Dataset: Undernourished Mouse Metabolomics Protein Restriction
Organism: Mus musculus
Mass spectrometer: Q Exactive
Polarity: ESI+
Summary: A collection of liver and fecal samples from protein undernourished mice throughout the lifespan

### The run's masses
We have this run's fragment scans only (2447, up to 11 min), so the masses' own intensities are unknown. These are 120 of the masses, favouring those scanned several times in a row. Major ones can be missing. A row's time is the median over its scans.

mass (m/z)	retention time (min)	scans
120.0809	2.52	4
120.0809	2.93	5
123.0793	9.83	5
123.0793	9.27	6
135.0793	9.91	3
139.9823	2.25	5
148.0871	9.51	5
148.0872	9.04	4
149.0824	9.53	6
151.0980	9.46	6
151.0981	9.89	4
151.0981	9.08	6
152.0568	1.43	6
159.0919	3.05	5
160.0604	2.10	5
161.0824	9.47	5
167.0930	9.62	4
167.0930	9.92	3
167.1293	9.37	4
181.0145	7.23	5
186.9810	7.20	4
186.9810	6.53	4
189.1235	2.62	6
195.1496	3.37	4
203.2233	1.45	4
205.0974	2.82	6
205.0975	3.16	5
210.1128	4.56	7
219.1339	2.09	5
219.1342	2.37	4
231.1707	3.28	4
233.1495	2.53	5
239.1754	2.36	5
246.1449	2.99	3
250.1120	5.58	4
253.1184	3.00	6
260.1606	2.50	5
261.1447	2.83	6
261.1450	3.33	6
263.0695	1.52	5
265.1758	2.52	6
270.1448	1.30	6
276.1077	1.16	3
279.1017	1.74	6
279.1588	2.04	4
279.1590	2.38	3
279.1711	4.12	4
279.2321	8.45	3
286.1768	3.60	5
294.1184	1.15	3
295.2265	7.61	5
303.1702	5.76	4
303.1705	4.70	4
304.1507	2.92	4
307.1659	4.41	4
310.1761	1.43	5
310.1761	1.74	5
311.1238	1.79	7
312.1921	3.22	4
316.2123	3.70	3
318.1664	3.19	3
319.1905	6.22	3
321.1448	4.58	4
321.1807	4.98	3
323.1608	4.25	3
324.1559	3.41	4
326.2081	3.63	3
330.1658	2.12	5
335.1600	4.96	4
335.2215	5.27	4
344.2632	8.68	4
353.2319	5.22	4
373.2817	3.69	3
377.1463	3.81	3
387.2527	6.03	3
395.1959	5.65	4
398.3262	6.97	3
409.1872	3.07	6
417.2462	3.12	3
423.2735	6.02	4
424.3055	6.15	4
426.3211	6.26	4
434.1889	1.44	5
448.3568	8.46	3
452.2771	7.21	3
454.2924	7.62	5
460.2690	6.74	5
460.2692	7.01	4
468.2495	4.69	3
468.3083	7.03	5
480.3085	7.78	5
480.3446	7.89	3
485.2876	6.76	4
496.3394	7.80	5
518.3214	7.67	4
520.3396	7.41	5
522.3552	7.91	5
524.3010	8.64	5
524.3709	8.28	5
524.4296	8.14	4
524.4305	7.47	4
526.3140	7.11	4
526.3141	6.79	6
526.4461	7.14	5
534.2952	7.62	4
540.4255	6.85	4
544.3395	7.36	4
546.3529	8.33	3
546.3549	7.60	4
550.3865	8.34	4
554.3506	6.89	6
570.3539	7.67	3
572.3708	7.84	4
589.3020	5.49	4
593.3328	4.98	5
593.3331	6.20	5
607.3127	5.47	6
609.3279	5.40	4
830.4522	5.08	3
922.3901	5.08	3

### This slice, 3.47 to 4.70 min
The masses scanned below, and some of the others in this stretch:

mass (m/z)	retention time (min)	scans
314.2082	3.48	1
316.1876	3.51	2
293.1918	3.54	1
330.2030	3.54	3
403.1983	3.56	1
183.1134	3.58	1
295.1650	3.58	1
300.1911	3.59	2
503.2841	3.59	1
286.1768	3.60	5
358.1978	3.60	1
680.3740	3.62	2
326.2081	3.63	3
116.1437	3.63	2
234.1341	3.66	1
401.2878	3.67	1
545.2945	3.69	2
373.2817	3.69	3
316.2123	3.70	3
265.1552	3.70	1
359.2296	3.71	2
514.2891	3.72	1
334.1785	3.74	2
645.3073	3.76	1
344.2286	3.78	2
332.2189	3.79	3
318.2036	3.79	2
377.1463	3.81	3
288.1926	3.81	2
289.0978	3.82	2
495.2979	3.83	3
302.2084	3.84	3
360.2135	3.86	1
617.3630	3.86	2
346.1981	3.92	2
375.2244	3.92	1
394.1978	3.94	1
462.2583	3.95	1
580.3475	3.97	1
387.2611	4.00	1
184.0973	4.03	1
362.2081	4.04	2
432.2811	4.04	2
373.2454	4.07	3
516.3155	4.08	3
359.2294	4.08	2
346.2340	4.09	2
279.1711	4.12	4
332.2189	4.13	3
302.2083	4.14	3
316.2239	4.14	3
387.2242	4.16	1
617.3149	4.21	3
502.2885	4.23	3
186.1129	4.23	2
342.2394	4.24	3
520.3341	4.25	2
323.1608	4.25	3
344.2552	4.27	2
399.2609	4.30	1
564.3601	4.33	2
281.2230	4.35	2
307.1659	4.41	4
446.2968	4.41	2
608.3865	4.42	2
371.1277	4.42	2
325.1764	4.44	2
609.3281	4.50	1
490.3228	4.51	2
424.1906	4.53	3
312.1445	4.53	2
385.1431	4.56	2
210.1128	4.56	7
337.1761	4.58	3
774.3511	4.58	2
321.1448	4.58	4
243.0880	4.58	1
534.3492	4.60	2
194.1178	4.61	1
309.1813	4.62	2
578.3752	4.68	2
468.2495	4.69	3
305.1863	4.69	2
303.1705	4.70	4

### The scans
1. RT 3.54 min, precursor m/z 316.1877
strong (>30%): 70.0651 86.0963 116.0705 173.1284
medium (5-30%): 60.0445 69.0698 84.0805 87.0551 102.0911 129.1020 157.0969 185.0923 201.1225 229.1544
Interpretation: Likely formula C14H25N3O5 ([M+H]+, ion C14H26N3O5+). (p = 0.97).
Peak assignments:
- 229.1544 C11H21N2O3+ (loss of C3H5NO2)
- 201.1225 C9H17N2O3+
- 185.0923 C8H13N2O3+
- 173.1284 C8H17N2O2+
- 157.0969 C7H13N2O2+
- 129.1020 C6H13N2O+
- 116.0705 C5H10NO2+
- 102.0911 C5H12NO+
- 87.0551 C3H7N2O+
- 86.0963 C5H12N+
- 84.0805 C5H10N+
- 70.0651 C4H8N+
- 69.0698 C5H9+
- 60.0445 C2H6NO+
Chance of each structure for C14H25N3O5 [M+H]+:
- Ser-Ile-Pro, CCC(C)C(NC(=O)C(N)CO)C(=O)N1CCCC1C(=O)O 0.05
- Ser-Leu-Pro, CC(C)CC(NC(=O)C(N)CO)C(=O)N1CCCC1C(=O)O 0.04
- Leu-Ser-Pro, CC(C)CC(N)C(=O)NC(CO)C(=O)N1CCCC1C(=O)O 0.03
- something else 0.88

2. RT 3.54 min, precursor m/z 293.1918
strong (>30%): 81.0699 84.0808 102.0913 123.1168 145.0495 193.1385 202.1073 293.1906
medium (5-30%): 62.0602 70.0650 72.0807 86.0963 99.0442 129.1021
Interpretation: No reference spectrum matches. Formula: undetermined. By mass alone: 123.1168 C9H15+, 86.0963 C5H12N+, 84.0808 C5H10N+, 81.0699 C6H9+, 72.0807 C4H10N+, 70.0650 C4H8N+, 62.0602 C2H8NO+.

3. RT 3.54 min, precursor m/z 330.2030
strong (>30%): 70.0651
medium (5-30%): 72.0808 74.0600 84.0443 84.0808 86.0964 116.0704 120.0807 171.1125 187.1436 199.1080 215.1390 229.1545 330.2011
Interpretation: Likely formula C15H27N3O5 ([M+H]+, ion C15H28N3O5+). (p = 1.00). Likely class: Carboxylic acids and derivatives.
Peak assignments:
- 330.2011 C15H28N3O5+ (precursor)
- 229.1545 C11H21N2O3+
- 215.1390 C10H19N2O3+
- 199.1080 C9H15N2O3+
- 187.1436 C9H19N2O2+
- 171.1125 C8H15N2O2+
- 120.0807 C8H10N+
- 116.0704 C5H10NO2+
- 86.0964 C5H12N+
- 84.0808 C5H10N+
- 84.0443 C4H6NO+
- 74.0600 C3H8NO+
- 72.0808 C4H10N+
- 70.0651 C4H8N+
Chance of each structure for C15H27N3O5 [M+H]+:
- Thr-Ile-Pro, CCC(C)C(NC(=O)C(N)C(C)O)C(=O)N1CCCC1C(=O)O 0.18
- Thr-Pro-Ile, CCC(C)C(NC(=O)C1CCCN1C(=O)C(N)C(C)O)C(=O)O 0.04
- something else 0.78

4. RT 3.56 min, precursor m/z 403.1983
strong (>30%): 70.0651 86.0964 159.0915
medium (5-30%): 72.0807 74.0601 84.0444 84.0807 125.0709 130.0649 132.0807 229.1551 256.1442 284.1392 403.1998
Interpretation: Likely CC(O)C(NC(=O)C(Cc1c[nH]c2ccccc12)NC(=O)C1CCCN1)C(=O)O or a close isomer (C20H26N4O5, [M+H]+). (p = 0.74). Likely class: Carboxylic acids and derivatives.
Peak assignments:
- 403.1998 C20H27N4O5+ (precursor)
- 284.1392 C16H18N3O2+
- 256.1442 C15H18N3O+
- 229.1551 C11H21N2O3+
- 159.0915 C10H11N2+
- 132.0807 C9H10N+
- 130.0649 C9H8N+
- 125.0709 C6H9N2O+
- 86.0964 C5H12N+
- 84.0807 C5H10N+
- 84.0444 C4H6NO+
- 74.0601 C3H8NO+
- 72.0807 C4H10N+
- 70.0651 C4H8N+

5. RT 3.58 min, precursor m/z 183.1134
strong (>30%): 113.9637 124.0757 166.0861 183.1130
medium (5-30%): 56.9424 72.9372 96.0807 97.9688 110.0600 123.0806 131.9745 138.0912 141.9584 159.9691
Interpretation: The ion is C9H15N2O2+. This scan alone may not settle the call.

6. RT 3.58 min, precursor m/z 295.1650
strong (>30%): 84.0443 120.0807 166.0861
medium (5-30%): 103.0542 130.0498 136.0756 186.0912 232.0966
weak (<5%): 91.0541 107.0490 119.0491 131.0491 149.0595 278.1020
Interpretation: Likely formula C15H22N2O4 ([M+H]+, ion C15H23N2O4+). (p = 0.75). Likely class: Carboxylic acids and derivatives.
Peak assignments:
- 232.0966 C13H14NO3+
- 186.0912 C12H12NO+
- 166.0861 C9H12NO2+
- 136.0756 C8H10NO+
- 130.0498 C5H8NO3+
- 120.0807 C8H10N+
- 103.0542 C8H7+
- 84.0443 C4H6NO+
Chance of each structure for C15H22N2O4 [M+H]+:
- 2-(6-aminohexanoylamino)-3-(4-hydroxyphenyl)propanoic acid, NCCCCCC(=O)NC(Cc1ccc(O)cc1)C(=O)O 0.14
- H-Leu-Tyr-OH, CC(C)CC(N)C(=O)NC(Cc1ccc(O)cc1)C(=O)O 0.13
- Ile-Tyr, CCC(C)C(N)C(=O)NC(Cc1ccc(O)cc1)C(=O)O 0.04
- something else 0.69

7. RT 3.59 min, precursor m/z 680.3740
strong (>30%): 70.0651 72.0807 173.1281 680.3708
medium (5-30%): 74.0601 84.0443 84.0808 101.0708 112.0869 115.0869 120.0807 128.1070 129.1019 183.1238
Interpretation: Likely formula C30H49N9O9 ([M+H]+, ion C30H50N9O9+). (p = 0.97). Likely class: Carboxylic acids and derivatives.
Peak assignments:
- 680.3708 C30H50N9O9+ (precursor)
- 183.1238 C8H15N4O+
- 173.1281 C8H17N2O2+
- 129.1019 C6H13N2O+
- 128.1070 C7H14NO+
- 120.0807 C8H10N+
- 115.0869 C5H11N2O+
- 112.0869 C5H10N3+
- 101.0708 C4H9N2O+
- 84.0808 C5H10N+
- 84.0443 C4H6NO+
- 74.0601 C3H8NO+
- 72.0807 C4H10N+
- 70.0651 C4H8N+

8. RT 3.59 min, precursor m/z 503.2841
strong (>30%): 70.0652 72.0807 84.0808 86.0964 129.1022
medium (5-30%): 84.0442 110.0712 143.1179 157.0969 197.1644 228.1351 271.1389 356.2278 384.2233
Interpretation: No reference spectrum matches. Formula: undetermined. By mass alone: 157.0969 C7H13N2O2+, 143.1179 C7H15N2O+, 129.1022 C6H13N2O+, 110.0712 C5H8N3+, 86.0964 C5H12N+, 84.0808 C5H10N+, 84.0442 C4H6NO+, 72.0807 C4H10N+, 70.0652 C4H8N+.

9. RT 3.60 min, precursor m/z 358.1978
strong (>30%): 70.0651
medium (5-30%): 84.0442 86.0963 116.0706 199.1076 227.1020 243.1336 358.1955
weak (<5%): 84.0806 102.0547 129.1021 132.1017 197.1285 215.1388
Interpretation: Likely formula C16H27N3O6 ([M+H]+, ion C16H28N3O6+). (p = 0.99). Likely class: Carboxylic acids and derivatives.
Peak assignments:
- 358.1955 C16H28N3O6+ (precursor)
- 243.1336 C11H19N2O4+
- 227.1020 C10H15N2O4+
- 199.1076 C9H15N2O3+
- 197.1285 C10H17N2O2+
- 116.0706 C5H10NO2+
- 86.0963 C5H12N+
- 84.0442 C4H6NO+
- 70.0651 C4H8N+
Chance of each structure for C16H27N3O6 [M+H]+:
- Glu-Leu-Pro, CC(C)CC(NC(=O)C(N)CCC(=O)O)C(=O)N1CCCC1C(=O)O 0.09
- Ile-Glu-Pro, CCC(C)C(N)C(=O)NC(CCC(=O)O)C(=O)N1CCCC1C(=O)O 0.05
- Leu-Glu-Pro, CC(C)CC(N)C(=O)NC(CCC(=O)O)C(=O)N1CCCC1C(=O)O 0.04
- Glu-Ile-Pro, CCC(C)C(NC(=O)C(N)CCC(=O)O)C(=O)N1CCCC1C(=O)O 0.03
- something else 0.79

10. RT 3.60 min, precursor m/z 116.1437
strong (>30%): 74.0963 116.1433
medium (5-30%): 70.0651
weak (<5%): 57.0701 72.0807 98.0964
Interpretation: Likely formula C7H17N ([M+H]+, ion C7H18N+). (p = 0.89). Likely class: Organonitrogen compounds.
Peak assignments:
- 116.1433 C7H18N+ (precursor)
- 74.0963 C4H12N+ (loss of C3H6)
- 72.0807 C4H10N+ (loss of C3H8)
Chance of each structure for C7H17N [M+H]+:
- Butylisopropylamine, CCCCNC(C)C 0.17
- methanidyl(dipropyl)azanium, [CH2-][NH+](CCC)CCC 0.03
- something else 0.80

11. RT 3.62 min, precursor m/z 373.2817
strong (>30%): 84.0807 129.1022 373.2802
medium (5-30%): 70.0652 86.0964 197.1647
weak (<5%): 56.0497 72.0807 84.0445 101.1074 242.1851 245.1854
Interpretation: Tentatively Leu-Lys-Leu, CC(C)CC(N)C(=O)NC(CCCCN)C(=O)NC(CC(C)C)C(=O)O or a related isomer (C18H36N4O4, [M+H]+). (p = 0.53). Likely class: Polypeptides.
Peak assignments:
- 373.2802 C18H37N4O4+ (precursor)
- 197.1647 C11H21N2O+
- 129.1022 C6H13N2O+
- 101.1074 C5H13N2+
- 86.0964 C5H12N+
- 84.0807 C5H10N+
- 72.0807 C4H10N+
- 70.0652 C4H8N+

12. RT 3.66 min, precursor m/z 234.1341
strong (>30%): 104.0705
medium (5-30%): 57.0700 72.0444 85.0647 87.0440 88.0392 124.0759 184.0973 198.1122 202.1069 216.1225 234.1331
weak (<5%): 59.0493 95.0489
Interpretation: Tentatively Methyl pantothenate, COC(=O)CCNC(=O)C(O)C(C)(C)CO (C10H19NO5, [M+H]+). (p = 0.64). Likely class: Carboxylic acids and derivatives.
Peak assignments:
- 234.1331 C10H20NO5+ (precursor)
- 216.1225 C10H18NO4+ (loss of H2O)
- 202.1069 C9H16NO4+ (loss of CH4O)
- 198.1122 C10H16NO3+ (loss of 2 H2O)
- 184.0973 C9H14NO3+
- 124.0759 C7H10NO+
- 104.0705 C4H10NO2+
- 95.0489 C6H7O+
- 88.0392 C3H6NO2+
- 87.0440 C4H7O2+
- 85.0647 C5H9O+
- 72.0444 C3H6NO+
- 59.0493 C3H7O+
- 57.0700 C4H9+
Chance of each structure for C10H19NO5 [M+H]+:
- Methyl pantothenate, COC(=O)CCNC(=O)C(O)C(C)(C)CO 0.64
- something else 0.36

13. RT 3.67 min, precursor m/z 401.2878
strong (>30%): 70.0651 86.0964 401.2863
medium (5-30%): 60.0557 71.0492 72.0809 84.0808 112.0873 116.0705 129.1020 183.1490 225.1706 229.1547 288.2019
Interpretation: Likely isoleucylleucylarginine, CCC(C)C(N)C(=O)NC(CC(C)C)C(=O)NC(CCCN=C(N)N)C(=O)O or a close isomer (C18H36N6O4, [M+H]+). (p = 0.90). Likely class: Polypeptides.
Peak assignments:
- 401.2863 C18H37N6O4+ (precursor)
- 288.2019 C12H26N5O3+
- 229.1547 C11H21N2O3+
- 225.1706 C11H21N4O+
- 183.1490 C10H19N2O+
- 129.1020 C6H13N2O+
- 116.0705 C5H10NO2+
- 112.0873 C5H10N3+
- 86.0964 C5H12N+
- 84.0808 C5H10N+
- 72.0809 C4H10N+
- 71.0492 C4H7O+
- 70.0651 C4H8N+

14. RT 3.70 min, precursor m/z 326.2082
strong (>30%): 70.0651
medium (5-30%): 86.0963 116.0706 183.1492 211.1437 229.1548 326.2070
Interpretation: Likely formula C16H27N3O4 ([M+H]+, ion C16H28N3O4+). (p = 0.97).
Peak assignments:
- 326.2070 C16H28N3O4+ (precursor)
- 229.1548 C11H21N2O3+ (loss of C5H7NO)
- 211.1437 C11H19N2O2+
- 183.1492 C10H19N2O+
- 116.0706 C5H10NO2+
- 86.0963 C5H12N+
- 70.0651 C4H8N+
Chance of each structure for C16H27N3O4 [M+H]+:
- Pro-Ile-Pro, CCC(C)C(NC(=O)C1CCCN1)C(=O)N1CCCC1C(=O)O 0.15
- Ile-Pro-Pro, CCC(C)C(N)C(=O)N1CCCC1C(=O)N1CCCC1C(=O)O 0.08
- Pro-Leu-Pro, CC(C)CC(NC(=O)C1CCCN1)C(=O)N1CCCC1C(=O)O 0.07
- something else 0.70

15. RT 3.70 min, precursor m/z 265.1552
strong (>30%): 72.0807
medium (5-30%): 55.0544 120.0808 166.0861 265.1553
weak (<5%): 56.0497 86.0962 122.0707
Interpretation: Likely Valylphenylalanine, CC(C)C(N)C(=O)NC(Cc1ccccc1)C(=O)O or a close isomer (C14H20N2O3, [M+H]+). (p = 0.77). Likely class: Carboxylic acids and derivatives.
Peak assignments:
- 265.1553 C14H21N2O3+ (precursor)
- 166.0861 C9H12NO2+ (loss of C5H9NO)
- 120.0808 C8H10N+
- 72.0807 C4H10N+
- 55.0544 C4H7+

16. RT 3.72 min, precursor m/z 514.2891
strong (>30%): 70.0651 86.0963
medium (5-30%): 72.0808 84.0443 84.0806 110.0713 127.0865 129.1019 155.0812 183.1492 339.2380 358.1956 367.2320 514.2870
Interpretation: Likely formula C23H39N5O8 ([M+H]+, ion C23H40N5O8+). (p = 0.96). Likely class: Polypeptides.
Peak assignments:
- 514.2870 C23H40N5O8+ (precursor)
- 358.1956 C16H28N3O6+
- 183.1492 C10H19N2O+
- 155.0812 C7H11N2O2+
- 129.1019 C6H13N2O+
- 127.0865 C6H11N2O+
- 110.0713 C5H8N3+
- 86.0963 C5H12N+
- 84.0806 C5H10N+
- 84.0443 C4H6NO+
- 72.0808 C4H10N+
- 70.0651 C4H8N+
Chance of each structure for C23H39N5O8 [M+H]+:
- CCC(C)C(NC(=O)C1CCCN1C(=O)CNC(=O)C(N)C(C)C)C(=O)NC(CCC(=O)O)C(=O)O (in silico) 0.18
- something else 0.82

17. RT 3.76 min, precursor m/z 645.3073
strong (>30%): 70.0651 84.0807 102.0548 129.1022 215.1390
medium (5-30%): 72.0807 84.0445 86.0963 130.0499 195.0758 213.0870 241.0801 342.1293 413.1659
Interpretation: Likely formula C27H44N6O12 ([M+H]+, ion C27H45N6O12+). (p = 0.90). Likely class: Polypeptides.
Peak assignments:
- 342.1293 C14H20N3O7+
- 215.1390 C10H19N2O3+
- 213.0870 C9H13N2O4+
- 195.0758 C9H11N2O3+
- 130.0499 C5H8NO3+
- 129.1022 C6H13N2O+
- 102.0548 C4H8NO2+
- 86.0963 C5H12N+
- 84.0807 C5H10N+
- 84.0445 C4H6NO+
- 72.0807 C4H10N+
- 70.0651 C4H8N+

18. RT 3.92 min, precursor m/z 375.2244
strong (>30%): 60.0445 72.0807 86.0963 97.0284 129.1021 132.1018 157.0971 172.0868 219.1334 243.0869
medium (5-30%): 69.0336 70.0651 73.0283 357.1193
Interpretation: Likely formula C16H30N4O6 ([M+H]+, ion C16H31N4O6+). (p = 0.93). Likely class: Polypeptides.
Peak assignments:
- 243.0869 C11H15O6+
- 219.1334 C9H19N2O4+
- 172.0868 C10H10N3+
- 157.0971 C7H13N2O2+
- 132.1018 C6H14NO2+
- 129.1021 C6H13N2O+
- 97.0284 C5H5O2+
- 86.0963 C5H12N+
- 73.0283 C3H5O2+
- 72.0807 C4H10N+
- 70.0651 C4H8N+
- 69.0336 C4H5O+
- 60.0445 C2H6NO+
Chance of each structure for C16H30N4O6 [M+H]+:
- CC(C)CC(NC(=O)C(CO)NC(=O)C(NC(=O)CN)C(C)C)C(=O)O (in silico) 0.10
- CCC(C)C(NC(=O)C(CO)NC(=O)C(NC(=O)CN)C(C)C)C(=O)O (in silico) 0.03
- something else 0.87

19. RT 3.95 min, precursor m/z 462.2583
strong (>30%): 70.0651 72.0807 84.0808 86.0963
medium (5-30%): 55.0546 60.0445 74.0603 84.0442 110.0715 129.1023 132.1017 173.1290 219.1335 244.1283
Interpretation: Tentative composition C19H36N5O8+. This spectrum alone may not be enough to confirm it. (p = 0.55).
Peak assignments:
- 244.1283 C10H18N3O4+
- 219.1335 C9H19N2O4+
- 173.1290 C8H17N2O2+
- 132.1017 C6H14NO2+
- 129.1023 C6H13N2O+
- 110.0715 C5H8N3+
- 86.0963 C5H12N+
- 84.0808 C5H10N+
- 84.0442 C4H6NO+
- 74.0603 C3H8NO+
- 72.0807 C4H10N+
- 70.0651 C4H8N+
- 60.0445 C2H6NO+
- 55.0546 C4H7+

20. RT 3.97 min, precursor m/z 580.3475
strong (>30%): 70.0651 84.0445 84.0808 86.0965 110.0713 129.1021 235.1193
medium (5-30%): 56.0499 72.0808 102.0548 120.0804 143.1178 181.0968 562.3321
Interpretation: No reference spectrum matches. Formula: undetermined. By mass alone: 143.1178 C7H15N2O+, 129.1021 C6H13N2O+, 120.0804 C8H10N+, 110.0713 C5H8N3+, 102.0548 C4H8NO2+, 86.0965 C5H12N+, 84.0808 C5H10N+, 84.0445 C4H6NO+, 72.0808 C4H10N+, 70.0651 C4H8N+, 56.0499 C3H6N+.

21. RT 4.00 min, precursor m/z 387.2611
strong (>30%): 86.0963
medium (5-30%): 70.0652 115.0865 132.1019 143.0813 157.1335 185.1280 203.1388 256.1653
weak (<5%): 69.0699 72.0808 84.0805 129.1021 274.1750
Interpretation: Likely formula C18H34N4O5 ([M+H]+, ion C18H35N4O5+). (p = 0.89).
Peak assignments:
- 256.1653 C12H22N3O3+
- 203.1388 C9H19N2O3+
- 185.1280 C9H17N2O2+
- 157.1335 C8H17N2O+
- 143.0813 C6H11N2O2+
- 132.1019 C6H14NO2+
- 129.1021 C6H13N2O+
- 115.0865 C5H11N2O+
- 86.0963 C5H12N+
- 70.0652 C4H8N+
Chance of each structure for C18H34N4O5 [M+H]+:
- CCC(C)C(N)C(=O)NC(C)C(=O)NC(C)C(=O)NC(C(=O)O)C(C)CC 0.09
- CCC(C)C(NC(=O)C(NC(=O)C(C)NC(=O)C(C)N)C(C)CC)C(=O)O 0.06
- CCC(C)C(NC(=O)C(C)NC(=O)C(C)NC(=O)C(N)CC(C)C)C(=O)O (in silico) 0.03
- something else 0.82

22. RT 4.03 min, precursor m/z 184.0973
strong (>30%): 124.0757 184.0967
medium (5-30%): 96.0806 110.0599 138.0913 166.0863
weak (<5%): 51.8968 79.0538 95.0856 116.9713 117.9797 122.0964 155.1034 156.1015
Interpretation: Likely formula C9H13NO3 ([M+H]+, ion C9H14NO3+). (p = 0.90).
Peak assignments:
- 184.0967 C9H14NO3+ (precursor)
- 166.0863 C9H12NO2+ (loss of H2O)
- 138.0913 C8H12NO+ (loss of CH2O2)
- 124.0757 C7H10NO+ (loss of C2H4O2)
- 110.0599 C6H8NO+ (loss of C3H6O2)
- 96.0806 C6H10N+ (loss of C3H4O3)
Chance of each structure for C9H13NO3 [M+H]+:
- CC1(C)OC(=O)C2C(=O)NCCC21 0.07
- O=C(O)CC12CCCN1C(=O)CC2 (in silico) 0.04
- something else 0.89

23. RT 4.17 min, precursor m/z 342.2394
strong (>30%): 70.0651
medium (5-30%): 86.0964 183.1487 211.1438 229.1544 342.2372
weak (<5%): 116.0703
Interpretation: [M+H]+, C17H31N3O4, CCC(C)C(N)C(=O)N1CCCC1C(=O)NC(C(=O)O)C(C)CC, diprotin A [level 2] A positional isomer or stereoisomer could give the same spectrum. Belongs to Carboxylic acids and derivatives.
Peak assignments:
- 342.2372 C17H32N3O4+ (precursor)
- 229.1544 C11H21N2O3+
- 211.1438 C11H19N2O2+
- 183.1487 C10H19N2O+
- 86.0964 C5H12N+
- 70.0651 C4H8N+

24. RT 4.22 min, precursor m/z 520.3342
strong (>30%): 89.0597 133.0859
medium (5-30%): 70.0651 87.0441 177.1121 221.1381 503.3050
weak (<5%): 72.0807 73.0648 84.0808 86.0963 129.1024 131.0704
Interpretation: The ion is C22H50NO12+. (p = 0.98). Likely class: Organooxygen compounds.
Peak assignments:
- 503.3050 C22H47O12+ (loss of NH3)
- 221.1381 C10H21O5+
- 177.1121 C8H17O4+
- 133.0859 C6H13O3+
- 89.0597 C4H9O2+
- 87.0441 C4H7O2+

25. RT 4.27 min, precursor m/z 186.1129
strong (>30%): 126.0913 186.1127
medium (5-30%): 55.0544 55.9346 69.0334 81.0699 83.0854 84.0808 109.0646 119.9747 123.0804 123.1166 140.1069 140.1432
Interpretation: Likely formula C9H15NO3 ([M+H]+, ion C9H16NO3+). (p = 0.90).
Peak assignments:
- 186.1127 C9H16NO3+ (precursor)
- 140.1069 C8H14NO+ (loss of CH2O2)
- 126.0913 C7H12NO+ (loss of C2H4O2)
- 123.0804 C8H11O+ (loss of CH5NO2)
- 109.0646 C7H9O+ (loss of C2H7NO2)
- 84.0808 C5H10N+
- 83.0854 C6H11+
- 81.0699 C6H9+
- 69.0334 C4H5O+
- 55.0544 C4H7+

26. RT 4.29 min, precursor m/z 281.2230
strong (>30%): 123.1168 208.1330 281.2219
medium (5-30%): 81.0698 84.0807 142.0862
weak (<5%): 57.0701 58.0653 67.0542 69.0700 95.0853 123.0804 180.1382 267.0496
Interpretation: Likely formula C16H28N2O2 ([M+H]+, ion C16H29N2O2+). (p = 0.94).
Peak assignments:
- 281.2219 C16H29N2O2+ (precursor)
- 208.1330 C12H18NO2+ (loss of C4H11N)
- 180.1382 C11H18NO+
- 142.0862 C7H12NO2+
- 123.1168 C9H15+
- 95.0853 C7H11+
- 84.0807 C5H10N+
- 81.0698 C6H9+
- 69.0700 C5H9+
- 67.0542 C5H7+
- 58.0653 C3H8N+
Chance of each structure for C16H28N2O2 [M+H]+:
- CC(C)C1CC(=O)N(C2CC(C)(C)NC(C)(C)C2)C1=O 0.23
- CCCC1CC(=O)N(C2CC(C)(C)NC(C)(C)C2)C1=O 0.08
- something else 0.69

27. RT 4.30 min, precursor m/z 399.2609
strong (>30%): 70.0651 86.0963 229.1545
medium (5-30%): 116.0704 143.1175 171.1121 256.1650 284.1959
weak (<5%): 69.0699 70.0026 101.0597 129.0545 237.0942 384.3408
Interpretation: Likely formula C19H34N4O5 ([M+H]+, ion C19H35N4O5+). (p = 0.98). Likely class: Polypeptides.
Peak assignments:
- 284.1959 C14H26N3O3+
- 256.1650 C12H22N3O3+
- 229.1545 C11H21N2O3+
- 171.1121 C8H15N2O2+
- 143.1175 C7H15N2O+
- 129.0545 C6H9O3+
- 116.0704 C5H10NO2+
- 101.0597 C5H9O2+
- 86.0963 C5H12N+
- 70.0651 C4H8N+
- 69.0699 C5H9+
Chance of each structure for C19H34N4O5 [M+H]+:
- CCC(C)C(NC(=O)CN)C(=O)NC(C(=O)N1CCCC1C(=O)O)C(C)CC (in silico) 0.07
- CCC(C)C(NC(=O)CN)C(=O)NC(CC(C)C)C(=O)N1CCCC1C(=O)O (in silico) 0.06
- something else 0.87

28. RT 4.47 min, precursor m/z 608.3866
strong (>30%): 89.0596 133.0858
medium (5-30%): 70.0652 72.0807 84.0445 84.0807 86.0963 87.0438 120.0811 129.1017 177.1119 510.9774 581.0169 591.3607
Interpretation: [M+NH4]+ of C26H54O14, probably HO-PEG13-OH, OCCOCCOCCOCCOCCOCCOCCOCCOCCOCCOCCOCCOCCO. (p = 0.84). Likely class: Organooxygen compounds.
Peak assignments:
- 591.3607 C26H55O14+ (loss of NH3)
- 177.1119 C8H17O4+ (piece *CCOCCOCCOCCO)
- 133.0858 C6H13O3+ (piece *CCOCCOCCO)
- 89.0596 C4H9O2+ (piece *CCOCCO)
- 87.0438 C4H7O2+
Chance of each structure for C26H54O14 [M+NH4]+:
- HO-PEG13-OH, OCCOCCOCCOCCOCCOCCOCCOCCOCCOCCOCCOCCOCCO 0.84
- something else 0.16

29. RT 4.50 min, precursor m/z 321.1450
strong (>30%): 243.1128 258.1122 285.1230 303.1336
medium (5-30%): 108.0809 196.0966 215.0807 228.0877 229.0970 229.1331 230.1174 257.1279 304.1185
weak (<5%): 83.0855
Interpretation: Tentative composition C16H21N2O5+. (p = 0.59).
Peak assignments:
- 304.1185 C16H18NO5+ (loss of NH3)
- 303.1336 C16H19N2O4+ (loss of H2O)
- 285.1230 C16H17N2O3+ (loss of 2 H2O)
- 258.1122 C15H16NO3+ (loss of CH5NO2)
- 257.1279 C15H17N2O2+ (loss of CH2O2 + H2O)
- 243.1128 C14H15N2O2+ (loss of C2H6O3)
- 230.1174 C14H16NO2+ (loss of C2H5NO3)
- 229.1331 C14H17N2O+ (loss of C2H4O4)
- 229.0970 C13H13N2O2+ (loss of C3H8O3)
- 215.0807 C12H11N2O2+
- 196.0966 C10H14NO3+
- 108.0809 C7H10N+
- 83.0855 C6H11+

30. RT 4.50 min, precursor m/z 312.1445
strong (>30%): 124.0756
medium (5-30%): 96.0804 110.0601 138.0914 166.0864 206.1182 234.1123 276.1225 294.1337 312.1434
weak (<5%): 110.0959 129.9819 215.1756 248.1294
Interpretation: The ion is C15H22NO6+. (p = 0.99).
Peak assignments:
- 312.1434 C15H22NO6+ (precursor)
- 294.1337 C15H20NO5+ (loss of H2O)
- 276.1225 C15H18NO4+ (loss of 2 H2O)
- 234.1123 C13H16NO3+ (loss of C2H6O3)
- 206.1182 C12H16NO2+
- 166.0864 C9H12NO2+
- 138.0914 C8H12NO+
- 124.0756 C7H10NO+
- 110.0959 C7H12N+
- 110.0601 C6H8NO+
- 96.0804 C6H10N+

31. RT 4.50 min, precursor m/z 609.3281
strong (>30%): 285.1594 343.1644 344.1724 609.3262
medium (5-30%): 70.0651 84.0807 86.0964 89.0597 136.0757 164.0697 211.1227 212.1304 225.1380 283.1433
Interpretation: Tentative composition C33H45N4O7+. (p = 0.50).
Peak assignments:
- 609.3262 C33H45N4O7+ (precursor)
- 344.1724 C19H24N2O4+•
- 343.1644 C19H23N2O4+
- 285.1594 C17H21N2O2+
- 283.1433 C17H19N2O2+
- 225.1380 C15H17N2+
- 212.1304 C14H16N2+•
- 211.1227 C14H15N2+
- 164.0697 C9H10NO2+
- 136.0757 C8H10NO+
- 86.0964 C5H12N+
- 84.0807 C5H10N+
- 70.0651 C4H8N+

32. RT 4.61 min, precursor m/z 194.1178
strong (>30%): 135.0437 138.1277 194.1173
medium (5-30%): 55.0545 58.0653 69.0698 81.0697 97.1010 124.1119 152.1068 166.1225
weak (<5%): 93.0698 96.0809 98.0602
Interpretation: The ion is C11H16NO2+. (p = 0.99).
Peak assignments:
- 194.1173 C11H16NO2+ (precursor)
- 166.1225 C10H16NO+ (loss of CO)
- 152.1068 C9H14NO+ (loss of C2H2O)
- 138.1277 C9H16N+ (loss of C2O2)
- 135.0437 C8H7O2+ (loss of C3H9N)
- 124.1119 C8H14N+ (loss of C3H2O2)
- 98.0602 C5H8NO+ (loss of C6H8O)
- 97.1010 C7H13+ (loss of C4H3NO2)
- 96.0809 C6H10N+ (loss of C5H6O2)
- 93.0698 C7H9+
- 81.0697 C6H9+
- 69.0698 C5H9+
- 58.0653 C3H8N+
- 55.0545 C4H7+

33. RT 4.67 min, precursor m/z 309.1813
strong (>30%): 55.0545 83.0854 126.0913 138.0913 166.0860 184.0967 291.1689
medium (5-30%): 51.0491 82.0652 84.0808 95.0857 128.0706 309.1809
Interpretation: Formula only (level 4): C16H24N2O4, [M+H]+.
Peak assignments:
- 309.1809 C16H25N2O4+ (precursor)
- 291.1689 C16H23N2O3+ (loss of H2O)
- 184.0967 C9H14NO3+
- 166.0860 C9H12NO2+
- 138.0913 C8H12NO+
- 128.0706 C6H10NO2+
- 126.0913 C7H12NO+
- 95.0857 C7H11+
- 84.0808 C5H10N+
- 83.0854 C6H11+
- 82.0652 C5H8N+
- 55.0545 C4H7+

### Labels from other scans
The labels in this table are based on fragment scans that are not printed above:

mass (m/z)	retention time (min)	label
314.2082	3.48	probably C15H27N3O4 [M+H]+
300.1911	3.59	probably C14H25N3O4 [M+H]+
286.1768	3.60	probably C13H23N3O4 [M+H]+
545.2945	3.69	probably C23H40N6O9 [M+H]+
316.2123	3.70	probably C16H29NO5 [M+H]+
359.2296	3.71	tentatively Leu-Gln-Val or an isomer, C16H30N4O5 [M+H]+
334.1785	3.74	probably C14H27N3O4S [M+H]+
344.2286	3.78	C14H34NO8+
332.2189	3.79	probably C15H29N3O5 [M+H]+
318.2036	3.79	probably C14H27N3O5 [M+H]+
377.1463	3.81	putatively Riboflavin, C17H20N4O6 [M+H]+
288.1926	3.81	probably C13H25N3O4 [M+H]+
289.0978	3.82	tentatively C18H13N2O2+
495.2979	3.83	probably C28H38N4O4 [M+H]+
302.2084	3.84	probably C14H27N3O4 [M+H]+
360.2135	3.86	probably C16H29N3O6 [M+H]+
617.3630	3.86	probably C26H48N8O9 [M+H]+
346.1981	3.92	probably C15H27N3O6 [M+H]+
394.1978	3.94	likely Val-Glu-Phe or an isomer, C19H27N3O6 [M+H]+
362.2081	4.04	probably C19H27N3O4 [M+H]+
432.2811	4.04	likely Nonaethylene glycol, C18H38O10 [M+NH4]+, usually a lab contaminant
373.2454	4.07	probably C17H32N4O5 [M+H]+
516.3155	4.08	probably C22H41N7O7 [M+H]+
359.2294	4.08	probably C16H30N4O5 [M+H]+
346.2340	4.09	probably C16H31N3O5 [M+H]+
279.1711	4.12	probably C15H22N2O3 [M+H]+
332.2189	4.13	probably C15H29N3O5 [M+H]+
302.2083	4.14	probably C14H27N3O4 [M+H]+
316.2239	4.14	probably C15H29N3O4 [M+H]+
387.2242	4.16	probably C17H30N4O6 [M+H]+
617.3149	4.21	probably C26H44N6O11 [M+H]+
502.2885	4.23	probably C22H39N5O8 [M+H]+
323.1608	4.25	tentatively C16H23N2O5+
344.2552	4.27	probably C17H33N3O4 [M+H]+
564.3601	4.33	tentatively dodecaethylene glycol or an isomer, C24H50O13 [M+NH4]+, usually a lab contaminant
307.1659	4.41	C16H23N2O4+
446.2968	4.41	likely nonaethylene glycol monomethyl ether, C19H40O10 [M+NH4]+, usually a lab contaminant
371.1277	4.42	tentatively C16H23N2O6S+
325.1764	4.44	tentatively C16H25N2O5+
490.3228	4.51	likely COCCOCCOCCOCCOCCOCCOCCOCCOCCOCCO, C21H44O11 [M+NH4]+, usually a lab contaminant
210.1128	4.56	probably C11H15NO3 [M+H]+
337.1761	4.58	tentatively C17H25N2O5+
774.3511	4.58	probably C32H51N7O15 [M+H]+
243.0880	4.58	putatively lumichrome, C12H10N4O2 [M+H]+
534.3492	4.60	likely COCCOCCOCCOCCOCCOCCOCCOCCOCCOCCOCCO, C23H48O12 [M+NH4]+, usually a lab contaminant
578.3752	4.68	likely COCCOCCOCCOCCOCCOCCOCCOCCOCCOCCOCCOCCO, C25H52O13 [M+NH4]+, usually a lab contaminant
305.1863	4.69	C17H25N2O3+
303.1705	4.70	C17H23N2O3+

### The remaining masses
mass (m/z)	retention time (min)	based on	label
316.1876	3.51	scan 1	probably C14H25N3O5 [M+H]+
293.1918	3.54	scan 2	unknown
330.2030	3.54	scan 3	probably C15H27N3O5 [M+H]+
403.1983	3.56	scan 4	likely CC(O)C(NC(=O)C(Cc1c[nH]c2ccccc12)NC(=O)C1CCCN1)C(=O)O or an isomer, C20H26N4O5 [M+H]+
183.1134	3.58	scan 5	probably C9H15N2O2+
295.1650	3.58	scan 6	probably C15H22N2O4 [M+H]+
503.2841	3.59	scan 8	unknown
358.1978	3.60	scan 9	probably C16H27N3O6 [M+H]+
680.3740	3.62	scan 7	probably C30H49N9O9 [M+H]+
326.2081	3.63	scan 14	probably C16H27N3O4 [M+H]+
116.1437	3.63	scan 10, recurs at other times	probably C7H17N [M+H]+ (perhaps background, or a peak's tail)
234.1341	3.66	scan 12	tentatively Methyl pantothenate, C10H19NO5 [M+H]+
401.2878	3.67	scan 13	likely isoleucylleucylarginine or an isomer, C18H36N6O4 [M+H]+
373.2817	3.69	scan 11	tentatively Leu-Lys-Leu or an isomer, C18H36N4O4 [M+H]+
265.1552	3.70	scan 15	likely Valylphenylalanine or an isomer, C14H20N2O3 [M+H]+
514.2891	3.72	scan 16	probably C23H39N5O8 [M+H]+
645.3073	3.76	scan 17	probably C27H44N6O12 [M+H]+
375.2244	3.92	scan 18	probably C16H30N4O6 [M+H]+
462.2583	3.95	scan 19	tentatively C19H36N5O8+
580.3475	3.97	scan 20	unknown
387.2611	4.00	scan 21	probably C18H34N4O5 [M+H]+
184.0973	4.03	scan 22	probably C9H13NO3 [M+H]+
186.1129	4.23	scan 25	probably C9H15NO3 [M+H]+
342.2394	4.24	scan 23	putatively diprotin A or an isomer, C17H31N3O4 [M+H]+
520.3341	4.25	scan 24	C22H50NO12+
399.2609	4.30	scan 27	probably C19H34N4O5 [M+H]+
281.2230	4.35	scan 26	probably C16H28N2O2 [M+H]+
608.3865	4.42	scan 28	likely HO-PEG13-OH, C26H54O14 [M+NH4]+, usually a lab contaminant
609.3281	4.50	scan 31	tentatively C33H45N4O7+
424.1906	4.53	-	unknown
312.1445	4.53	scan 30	C15H22NO6+
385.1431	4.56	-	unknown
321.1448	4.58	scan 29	tentatively C16H21N2O5+
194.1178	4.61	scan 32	C11H16NO2+
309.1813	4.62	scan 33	probably C16H24N2O4 [M+H]+
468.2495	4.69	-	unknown